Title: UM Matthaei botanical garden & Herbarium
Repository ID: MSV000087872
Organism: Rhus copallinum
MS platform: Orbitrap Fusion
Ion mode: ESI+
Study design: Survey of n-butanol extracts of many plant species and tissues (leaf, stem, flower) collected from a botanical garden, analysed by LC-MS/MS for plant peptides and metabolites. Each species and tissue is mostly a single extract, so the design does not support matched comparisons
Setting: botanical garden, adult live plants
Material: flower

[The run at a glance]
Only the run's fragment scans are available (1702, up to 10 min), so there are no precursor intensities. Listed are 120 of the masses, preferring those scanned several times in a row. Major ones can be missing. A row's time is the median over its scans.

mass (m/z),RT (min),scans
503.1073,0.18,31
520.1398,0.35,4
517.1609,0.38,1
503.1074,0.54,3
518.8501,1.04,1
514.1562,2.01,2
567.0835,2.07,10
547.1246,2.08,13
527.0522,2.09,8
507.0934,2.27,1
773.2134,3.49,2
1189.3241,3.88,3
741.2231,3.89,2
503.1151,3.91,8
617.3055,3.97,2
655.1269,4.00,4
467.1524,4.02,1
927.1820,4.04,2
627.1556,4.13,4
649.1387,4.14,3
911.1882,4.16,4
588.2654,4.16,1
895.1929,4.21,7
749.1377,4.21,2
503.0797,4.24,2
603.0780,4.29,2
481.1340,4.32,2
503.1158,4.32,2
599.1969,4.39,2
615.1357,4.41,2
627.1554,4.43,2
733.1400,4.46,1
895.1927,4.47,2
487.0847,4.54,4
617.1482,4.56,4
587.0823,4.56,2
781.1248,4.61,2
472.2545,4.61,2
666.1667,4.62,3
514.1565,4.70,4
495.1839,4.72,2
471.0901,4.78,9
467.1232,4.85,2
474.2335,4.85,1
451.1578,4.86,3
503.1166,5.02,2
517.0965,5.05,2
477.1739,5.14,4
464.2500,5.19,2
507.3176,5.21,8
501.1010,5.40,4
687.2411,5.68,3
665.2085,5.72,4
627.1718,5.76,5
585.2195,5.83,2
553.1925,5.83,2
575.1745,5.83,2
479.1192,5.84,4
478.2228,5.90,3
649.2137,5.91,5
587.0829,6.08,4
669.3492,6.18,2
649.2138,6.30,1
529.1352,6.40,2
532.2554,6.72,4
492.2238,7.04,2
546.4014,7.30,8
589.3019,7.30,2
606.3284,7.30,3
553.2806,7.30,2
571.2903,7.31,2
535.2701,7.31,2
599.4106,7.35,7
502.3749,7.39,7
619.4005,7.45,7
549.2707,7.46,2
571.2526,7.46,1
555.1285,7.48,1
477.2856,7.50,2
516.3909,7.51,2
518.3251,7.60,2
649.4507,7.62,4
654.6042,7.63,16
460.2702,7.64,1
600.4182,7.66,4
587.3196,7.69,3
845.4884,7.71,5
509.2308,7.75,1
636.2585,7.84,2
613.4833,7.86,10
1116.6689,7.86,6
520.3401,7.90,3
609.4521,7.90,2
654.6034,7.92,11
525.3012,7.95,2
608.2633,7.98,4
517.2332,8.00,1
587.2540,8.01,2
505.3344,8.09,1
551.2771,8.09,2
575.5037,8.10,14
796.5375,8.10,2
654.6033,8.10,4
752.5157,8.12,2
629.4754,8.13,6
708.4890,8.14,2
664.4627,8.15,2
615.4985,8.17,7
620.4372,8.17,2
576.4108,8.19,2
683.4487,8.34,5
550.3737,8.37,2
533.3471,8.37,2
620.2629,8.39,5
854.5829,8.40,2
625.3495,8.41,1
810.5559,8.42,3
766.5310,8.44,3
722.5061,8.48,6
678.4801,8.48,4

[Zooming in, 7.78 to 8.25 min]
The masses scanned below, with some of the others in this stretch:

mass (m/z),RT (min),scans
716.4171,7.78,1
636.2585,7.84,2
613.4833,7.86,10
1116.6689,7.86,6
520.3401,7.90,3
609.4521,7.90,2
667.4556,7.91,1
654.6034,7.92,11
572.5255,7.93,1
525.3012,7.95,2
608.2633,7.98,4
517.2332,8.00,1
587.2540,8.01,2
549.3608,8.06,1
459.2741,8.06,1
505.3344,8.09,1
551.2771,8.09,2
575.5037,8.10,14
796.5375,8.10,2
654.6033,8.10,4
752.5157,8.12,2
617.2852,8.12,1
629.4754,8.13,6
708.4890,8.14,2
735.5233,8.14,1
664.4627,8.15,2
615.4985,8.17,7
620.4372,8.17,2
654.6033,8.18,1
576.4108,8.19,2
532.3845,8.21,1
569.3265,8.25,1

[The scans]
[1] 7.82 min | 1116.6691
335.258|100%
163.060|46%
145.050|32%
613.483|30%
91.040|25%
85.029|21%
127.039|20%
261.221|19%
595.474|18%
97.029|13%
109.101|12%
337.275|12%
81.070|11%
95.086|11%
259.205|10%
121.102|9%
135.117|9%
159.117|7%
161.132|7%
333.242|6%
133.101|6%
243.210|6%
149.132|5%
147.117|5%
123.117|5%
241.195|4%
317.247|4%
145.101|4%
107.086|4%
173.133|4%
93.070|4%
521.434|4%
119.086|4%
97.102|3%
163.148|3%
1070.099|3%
Small ions: 161.132 C12H17+, 159.117 C12H15+, 135.117 C10H15+, 133.101 C10H13+, 127.039 C6H7O3+, 121.102 C9H13+, 109.101 C8H13+, 97.029 C5H5O2+, 95.086 C7H11+, 91.040 C3H7O3+, 85.029 C4H5O2+, 81.070 C6H9+.

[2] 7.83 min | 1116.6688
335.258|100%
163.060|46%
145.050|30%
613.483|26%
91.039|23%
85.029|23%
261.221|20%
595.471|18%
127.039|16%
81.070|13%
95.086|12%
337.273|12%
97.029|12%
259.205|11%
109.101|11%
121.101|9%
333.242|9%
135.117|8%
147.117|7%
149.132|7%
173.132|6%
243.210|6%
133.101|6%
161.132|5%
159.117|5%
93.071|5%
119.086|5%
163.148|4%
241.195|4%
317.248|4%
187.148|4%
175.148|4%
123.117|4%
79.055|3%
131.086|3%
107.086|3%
Small ions: 173.132 C13H17+, 161.132 C12H17+, 159.117 C12H15+, 149.132 C11H17+, 147.117 C11H15+, 135.117 C10H15+, 133.101 C10H13+, 121.101 C9H13+, 109.101 C8H13+, 97.029 C5H5O2+, 95.086 C7H11+, 93.071 C7H9+, 91.039 C3H7O3+, 85.029 C4H5O2+, 81.070 C6H9+.

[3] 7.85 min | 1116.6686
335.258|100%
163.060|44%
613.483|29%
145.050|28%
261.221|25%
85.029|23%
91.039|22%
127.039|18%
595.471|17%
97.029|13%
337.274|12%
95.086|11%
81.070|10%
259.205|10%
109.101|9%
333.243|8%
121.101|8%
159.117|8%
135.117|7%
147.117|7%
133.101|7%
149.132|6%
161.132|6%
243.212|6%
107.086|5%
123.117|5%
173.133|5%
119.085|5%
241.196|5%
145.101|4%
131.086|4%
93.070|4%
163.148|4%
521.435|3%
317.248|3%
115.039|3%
Small ions: 173.133 C13H17+, 161.132 C12H17+, 159.117 C12H15+, 149.132 C11H17+, 147.117 C11H15+, 135.117 C10H15+, 133.101 C10H13+, 127.039 C6H7O3+, 123.117 C9H15+, 121.101 C9H13+, 109.101 C8H13+, 107.086 C8H11+, 97.029 C5H5O2+, 95.086 C7H11+, 91.039 C3H7O3+, 85.029 C4H5O2+, 81.070 C6H9+.

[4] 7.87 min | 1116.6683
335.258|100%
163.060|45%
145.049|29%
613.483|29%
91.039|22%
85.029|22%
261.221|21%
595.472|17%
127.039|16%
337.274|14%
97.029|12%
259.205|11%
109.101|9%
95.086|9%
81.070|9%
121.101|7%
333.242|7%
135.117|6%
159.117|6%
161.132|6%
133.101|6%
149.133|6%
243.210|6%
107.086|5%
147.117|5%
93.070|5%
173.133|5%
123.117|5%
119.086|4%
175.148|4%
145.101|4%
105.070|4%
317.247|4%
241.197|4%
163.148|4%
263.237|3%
Small ions: 173.133 C13H17+, 161.132 C12H17+, 159.117 C12H15+, 149.133 C11H17+, 147.117 C11H15+, 135.117 C10H15+, 133.101 C10H13+, 127.039 C6H7O3+, 121.101 C9H13+, 109.101 C8H13+, 107.086 C8H11+, 97.029 C5H5O2+, 95.086 C7H11+, 93.070 C7H9+, 91.039 C3H7O3+, 85.029 C4H5O2+, 81.070 C6H9+.

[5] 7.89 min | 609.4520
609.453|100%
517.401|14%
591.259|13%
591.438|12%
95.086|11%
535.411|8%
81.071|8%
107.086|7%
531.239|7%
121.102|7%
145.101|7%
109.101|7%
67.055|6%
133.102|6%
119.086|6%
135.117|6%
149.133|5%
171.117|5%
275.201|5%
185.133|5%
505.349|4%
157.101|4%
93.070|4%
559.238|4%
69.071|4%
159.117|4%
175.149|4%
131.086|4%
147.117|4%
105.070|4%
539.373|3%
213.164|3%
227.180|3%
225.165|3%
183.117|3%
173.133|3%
Ion formula probably C39H61O5+. This scan alone may not settle the call.
Peak assignments: 609.453: precursor; 539.373: C34H51O5+ (loss of C5H10); 275.201: C18H27O2+; 227.180: C17H23+; 225.165: C17H21+; 213.164: C16H21+; 185.133: C14H17+; 183.117: C14H15+; 175.149: C13H19+; 173.133: C13H17+; 171.117: C13H15+; 159.117: C12H15+; 157.101: C12H13+; 149.133: C11H17+; 147.117: C11H15+; 145.101: C11H13+; 135.117: C10H15+; 133.102: C10H13+; 131.086: C10H11+; 121.102: C9H13+; 119.086: C9H11+; 109.101: C8H13+; 107.086: C8H11+; 105.070: C8H9+; 95.086: C7H11+; 93.070: C7H9+; 81.071: C6H9+; 69.071: C5H9+; 67.055: C5H7+

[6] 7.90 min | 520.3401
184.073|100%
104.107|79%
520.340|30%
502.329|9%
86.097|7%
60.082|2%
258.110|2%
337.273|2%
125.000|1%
[M+H]+ of LPC 18:2, C26H50NO7P (rule-based lipid annotation).
Peak assignments: 520.340: precursor; 502.329: C26H49NO6P+ (loss of H2O); 184.073: C5H15NO4P+; 104.107: C5H14NO+; 86.097: C5H12N+

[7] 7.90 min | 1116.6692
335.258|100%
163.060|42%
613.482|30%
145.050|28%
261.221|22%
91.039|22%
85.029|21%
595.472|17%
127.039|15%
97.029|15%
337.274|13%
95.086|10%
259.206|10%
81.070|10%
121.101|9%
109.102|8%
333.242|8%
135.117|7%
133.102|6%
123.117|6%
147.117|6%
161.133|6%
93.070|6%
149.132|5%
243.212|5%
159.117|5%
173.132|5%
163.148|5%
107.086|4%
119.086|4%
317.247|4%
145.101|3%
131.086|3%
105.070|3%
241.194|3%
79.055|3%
Small ions: 161.133 C12H17+, 159.117 C12H15+, 149.132 C11H17+, 147.117 C11H15+, 135.117 C10H15+, 133.102 C10H13+, 127.039 C6H7O3+, 123.117 C9H15+, 121.101 C9H13+, 109.102 C8H13+, 97.029 C5H5O2+, 95.086 C7H11+, 93.070 C7H9+, 91.039 C3H7O3+, 85.029 C4H5O2+, 81.070 C6H9+.

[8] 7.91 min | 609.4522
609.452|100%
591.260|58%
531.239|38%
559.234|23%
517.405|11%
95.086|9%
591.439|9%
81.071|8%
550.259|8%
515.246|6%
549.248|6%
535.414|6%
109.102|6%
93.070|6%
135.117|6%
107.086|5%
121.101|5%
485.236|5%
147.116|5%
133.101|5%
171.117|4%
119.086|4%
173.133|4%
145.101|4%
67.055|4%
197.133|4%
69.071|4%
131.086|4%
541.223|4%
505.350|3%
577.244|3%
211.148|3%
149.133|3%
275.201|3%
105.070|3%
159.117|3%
Ion formula probably C39H61O5+. This scan alone may not settle the call.

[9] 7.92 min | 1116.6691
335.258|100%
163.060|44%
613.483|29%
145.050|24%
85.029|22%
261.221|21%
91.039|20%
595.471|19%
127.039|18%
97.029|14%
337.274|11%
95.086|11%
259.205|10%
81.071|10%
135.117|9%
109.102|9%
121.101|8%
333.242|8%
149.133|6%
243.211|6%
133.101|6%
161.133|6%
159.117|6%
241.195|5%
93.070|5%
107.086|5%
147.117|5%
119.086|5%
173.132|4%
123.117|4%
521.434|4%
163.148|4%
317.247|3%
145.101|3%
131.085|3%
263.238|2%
Small ions: 161.133 C12H17+, 159.117 C12H15+, 149.133 C11H17+, 135.117 C10H15+, 133.101 C10H13+, 127.039 C6H7O3+, 121.101 C9H13+, 109.102 C8H13+, 97.029 C5H5O2+, 95.086 C7H11+, 91.039 C3H7O3+, 85.029 C4H5O2+, 81.071 C6H9+.

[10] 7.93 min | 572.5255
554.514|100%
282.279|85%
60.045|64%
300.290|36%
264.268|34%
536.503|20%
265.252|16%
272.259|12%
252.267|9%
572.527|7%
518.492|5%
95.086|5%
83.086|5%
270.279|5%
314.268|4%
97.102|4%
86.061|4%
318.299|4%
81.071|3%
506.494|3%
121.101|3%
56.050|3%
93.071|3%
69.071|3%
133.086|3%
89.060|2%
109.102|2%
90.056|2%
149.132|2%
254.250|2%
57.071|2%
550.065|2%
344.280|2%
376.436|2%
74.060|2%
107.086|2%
A weak lead: Cer 34:0;O4, C34H69NO5, [M+H]+.
Peak assignments: 572.527: precursor; 554.514: C34H68NO4+ (loss of H2O); 536.503: C34H66NO3+ (loss of 2 H2O); 518.492: C34H64NO2+ (loss of 3 H2O); 314.268: C18H36NO3+; 300.290: C18H38NO2+; 282.279: C18H36NO+; 272.259: C16H34NO2+; 270.279: C17H36NO+; 265.252: C18H33O+; 264.268: C18H34N+; 97.102: C7H13+; 95.086: C7H11+; 83.086: C6H11+; 60.045: C2H6NO+

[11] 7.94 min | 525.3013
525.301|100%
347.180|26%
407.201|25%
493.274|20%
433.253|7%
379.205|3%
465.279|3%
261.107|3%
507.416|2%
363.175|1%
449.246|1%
Tentative formulas, best first: C35H41O4+, score 0.28. Losses from the precursor: CH4O to 493.274, C2H4O2 to 465.279.

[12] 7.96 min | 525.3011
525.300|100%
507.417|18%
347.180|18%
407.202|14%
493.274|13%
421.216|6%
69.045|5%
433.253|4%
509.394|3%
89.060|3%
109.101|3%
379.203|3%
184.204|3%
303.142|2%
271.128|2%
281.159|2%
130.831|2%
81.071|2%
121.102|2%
Losses from the precursor: CH4O to 493.274. Small ions: 121.102 C9H13+, 109.101 C8H13+, 89.060 C4H9O2+, 81.071 C6H9+, 69.045 C3H5N2+.

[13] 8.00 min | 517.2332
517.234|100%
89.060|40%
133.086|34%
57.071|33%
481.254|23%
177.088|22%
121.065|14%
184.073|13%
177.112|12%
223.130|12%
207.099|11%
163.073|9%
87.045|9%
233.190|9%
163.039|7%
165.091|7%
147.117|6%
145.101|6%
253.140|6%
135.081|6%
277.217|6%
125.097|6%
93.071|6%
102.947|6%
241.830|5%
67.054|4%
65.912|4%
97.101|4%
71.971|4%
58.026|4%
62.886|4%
Small ions: 147.117 C11H15+, 145.101 C11H13+, 135.081 C9H11O+, 125.097 C8H13O+, 121.065 C8H9O+, 97.101 C7H13+, 93.071 C7H9+, 89.060 C4H9O2+, 87.045 C4H7O2+, 67.054 C5H7+, 57.071 C4H9+.

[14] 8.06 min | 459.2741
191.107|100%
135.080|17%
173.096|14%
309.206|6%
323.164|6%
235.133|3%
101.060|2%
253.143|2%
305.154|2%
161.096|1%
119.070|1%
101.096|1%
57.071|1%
Likely CCCCOCCOCC(O)COc1ccc(C(C)(C)c2ccc(OCC3CO3)cc2)cc1 (C27H38O6, [M+H]+). Class: Benzene and substituted derivatives.
Structure candidates for C27H38O6 [M+H]+, most likely first: CCCCOCCOCC(O)COc1ccc(C(C)(C)c2ccc(OCC3CO3)cc2)cc1 (0.71); other (0.29)
Peak assignments: 309.206: C18H29O4+ (*C(C)(C)c1ccc(OCC(O)COCCOCCCC)cc1); 191.107: C12H15O2+ (*C(C)(C)c1ccc(OCC2CO2)cc1); 173.096: C12H13O+; 135.080: C9H11O+

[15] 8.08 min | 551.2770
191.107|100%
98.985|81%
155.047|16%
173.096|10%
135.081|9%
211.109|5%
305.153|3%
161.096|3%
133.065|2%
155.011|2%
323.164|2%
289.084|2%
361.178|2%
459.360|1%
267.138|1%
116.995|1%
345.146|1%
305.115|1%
Ion C29H44O8P+, likely [M+H]+ of C29H43O8P; structure open.
Structure candidates for C29H43O8P [M+H]+, most likely first: CCCCOP(=O)(OCCCC)OCC(O)COc1ccc(C(C)(C)c2ccc(OCC3CO3)cc2)cc1 (in silico) (0.20); other (0.80)
Peak assignments: 211.109: C8H20O4P+; 191.107: C12H15O2+; 173.096: C12H13O+; 155.047: C4H12O4P+; 135.081: C9H11O+; 98.985: H4O4P+

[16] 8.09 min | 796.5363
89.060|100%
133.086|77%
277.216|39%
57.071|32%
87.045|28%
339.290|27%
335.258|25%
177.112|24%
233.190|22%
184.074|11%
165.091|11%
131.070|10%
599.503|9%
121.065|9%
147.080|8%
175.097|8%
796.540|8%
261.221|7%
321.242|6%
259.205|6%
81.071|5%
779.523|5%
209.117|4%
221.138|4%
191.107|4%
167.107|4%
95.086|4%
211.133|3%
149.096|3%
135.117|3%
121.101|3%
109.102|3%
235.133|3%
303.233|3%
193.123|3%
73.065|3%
Small ions: 133.086 C6H13O3+, 121.065 C8H9O+, 89.060 C4H9O2+, 87.045 C4H7O2+, 57.071 C4H9+.

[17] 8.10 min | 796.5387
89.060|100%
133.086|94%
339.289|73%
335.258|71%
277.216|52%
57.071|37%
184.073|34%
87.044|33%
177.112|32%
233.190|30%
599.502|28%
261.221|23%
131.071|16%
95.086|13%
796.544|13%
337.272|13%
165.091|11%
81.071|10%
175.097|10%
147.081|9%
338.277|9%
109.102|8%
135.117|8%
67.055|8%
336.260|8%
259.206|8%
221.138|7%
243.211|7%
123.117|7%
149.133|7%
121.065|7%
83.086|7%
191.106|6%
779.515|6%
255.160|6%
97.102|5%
Small ions: 149.133 C11H17+, 135.117 C10H15+, 131.071 C6H11O3+, 123.117 C9H15+, 121.065 C8H9O+, 109.102 C8H13+, 97.102 C7H13+, 95.086 C7H11+, 89.060 C4H9O2+, 87.044 C4H7O2+, 83.086 C6H11+, 81.071 C6H9+, 67.055 C5H7+, 57.071 C4H9+.

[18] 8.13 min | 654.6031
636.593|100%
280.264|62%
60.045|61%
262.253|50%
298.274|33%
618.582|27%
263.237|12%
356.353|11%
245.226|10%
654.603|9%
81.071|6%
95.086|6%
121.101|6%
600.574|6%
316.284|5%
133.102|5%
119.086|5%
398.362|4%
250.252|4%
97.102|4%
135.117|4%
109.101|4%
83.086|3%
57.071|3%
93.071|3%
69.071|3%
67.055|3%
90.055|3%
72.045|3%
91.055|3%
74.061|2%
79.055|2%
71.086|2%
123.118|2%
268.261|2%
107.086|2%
Ion C40H80NO5+, likely [M+H]+ of C40H79NO5; structure open.
Peak assignments: 654.603: precursor; 636.593: C40H78NO4+ (loss of H2O); 618.582: C40H76NO3+ (loss of 2 H2O); 600.574: C40H74NO2+ (loss of 3 H2O); 398.362: C24H48NO3+; 356.353: C22H46NO2+; 316.284: C18H38NO3+; 298.274: C18H36NO2+; 280.264: C18H34NO+; 263.237: C18H31O+; 262.253: C18H32N+; 245.226: C18H29+; 133.102: C10H13+; 121.101: C9H13+; 119.086: C9H11+; 95.086: C7H11+; 81.071: C6H9+; 60.045: C2H6NO+

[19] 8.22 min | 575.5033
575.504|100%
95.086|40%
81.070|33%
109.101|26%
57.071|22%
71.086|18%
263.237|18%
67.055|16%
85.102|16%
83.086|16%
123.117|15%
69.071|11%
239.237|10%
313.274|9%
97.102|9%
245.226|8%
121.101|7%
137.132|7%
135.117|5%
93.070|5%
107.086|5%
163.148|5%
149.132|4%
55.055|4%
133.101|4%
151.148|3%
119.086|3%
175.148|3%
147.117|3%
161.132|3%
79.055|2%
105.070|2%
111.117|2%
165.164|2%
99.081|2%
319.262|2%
The ion is C37H67O4+. Class: Glycerolipids.
Peak assignments: 575.504: precursor; 319.262: C21H35O2+; 313.274: C19H37O3+; 263.237: C18H31O+; 245.226: C18H29+; 239.237: C16H31O+; 175.148: C13H19+; 165.164: C12H21+; 163.148: C12H19+; 161.132: C12H17+; 151.148: C11H19+; 149.132: C11H17+; 147.117: C11H15+; 137.132: C10H17+; 135.117: C10H15+; 133.101: C10H13+; 123.117: C9H15+; 121.101: C9H13+; 119.086: C9H11+; 111.117: C8H15+; 109.101: C8H13+; 107.086: C8H11+; 105.070: C8H9+; 99.081: C6H11O+; 97.102: C7H13+; 95.086: C7H11+; 93.070: C7H9+; 85.102: C6H13+; 83.086: C6H11+; 81.070: C6H9+; 79.055: C6H7+; 71.086: C5H11+; 69.071: C5H9+; 67.055: C5H7+; 57.071: C4H9+; 55.055: C4H7+

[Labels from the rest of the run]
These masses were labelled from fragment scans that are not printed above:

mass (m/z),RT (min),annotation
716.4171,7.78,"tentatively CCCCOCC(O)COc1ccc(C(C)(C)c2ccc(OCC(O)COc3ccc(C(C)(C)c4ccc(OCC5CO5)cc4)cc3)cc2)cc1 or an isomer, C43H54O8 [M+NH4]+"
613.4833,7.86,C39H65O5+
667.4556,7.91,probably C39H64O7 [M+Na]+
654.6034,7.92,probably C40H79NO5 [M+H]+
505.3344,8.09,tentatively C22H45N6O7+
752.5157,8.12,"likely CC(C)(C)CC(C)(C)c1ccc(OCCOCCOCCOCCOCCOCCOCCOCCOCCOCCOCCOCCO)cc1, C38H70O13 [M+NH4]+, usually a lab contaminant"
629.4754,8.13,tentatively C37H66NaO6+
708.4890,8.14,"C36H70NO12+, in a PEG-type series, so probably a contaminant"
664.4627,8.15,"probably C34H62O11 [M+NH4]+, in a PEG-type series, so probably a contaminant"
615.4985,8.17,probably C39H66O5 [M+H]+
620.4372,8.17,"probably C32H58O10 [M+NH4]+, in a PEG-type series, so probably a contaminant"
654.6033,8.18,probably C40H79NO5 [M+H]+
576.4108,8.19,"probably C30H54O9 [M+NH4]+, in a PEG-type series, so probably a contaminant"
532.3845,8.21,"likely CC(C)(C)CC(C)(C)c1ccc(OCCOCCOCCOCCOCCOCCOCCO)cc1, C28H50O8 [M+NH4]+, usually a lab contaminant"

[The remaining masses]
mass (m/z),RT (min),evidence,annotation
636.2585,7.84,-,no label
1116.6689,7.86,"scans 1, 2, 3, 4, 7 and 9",no label
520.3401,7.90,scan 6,"LPC 18:2, C26H50NO7P [M+H]+"
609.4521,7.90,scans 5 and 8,tentatively C39H61O5+
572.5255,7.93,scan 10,"tentatively Cer 34:0;O4, C34H69NO5 [M+H]+"
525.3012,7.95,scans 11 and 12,no label
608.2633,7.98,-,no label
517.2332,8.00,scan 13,no label
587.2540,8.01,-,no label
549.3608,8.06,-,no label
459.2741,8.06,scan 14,"likely CCCCOCCOCC(O)COc1ccc(C(C)(C)c2ccc(OCC3CO3)cc2)cc1, C27H38O6 [M+H]+, usually a lab contaminant"
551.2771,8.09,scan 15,probably C29H43O8P [M+H]+
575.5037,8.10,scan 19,C37H67O4+
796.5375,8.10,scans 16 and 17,no label
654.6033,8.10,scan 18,probably C40H79NO5 [M+H]+
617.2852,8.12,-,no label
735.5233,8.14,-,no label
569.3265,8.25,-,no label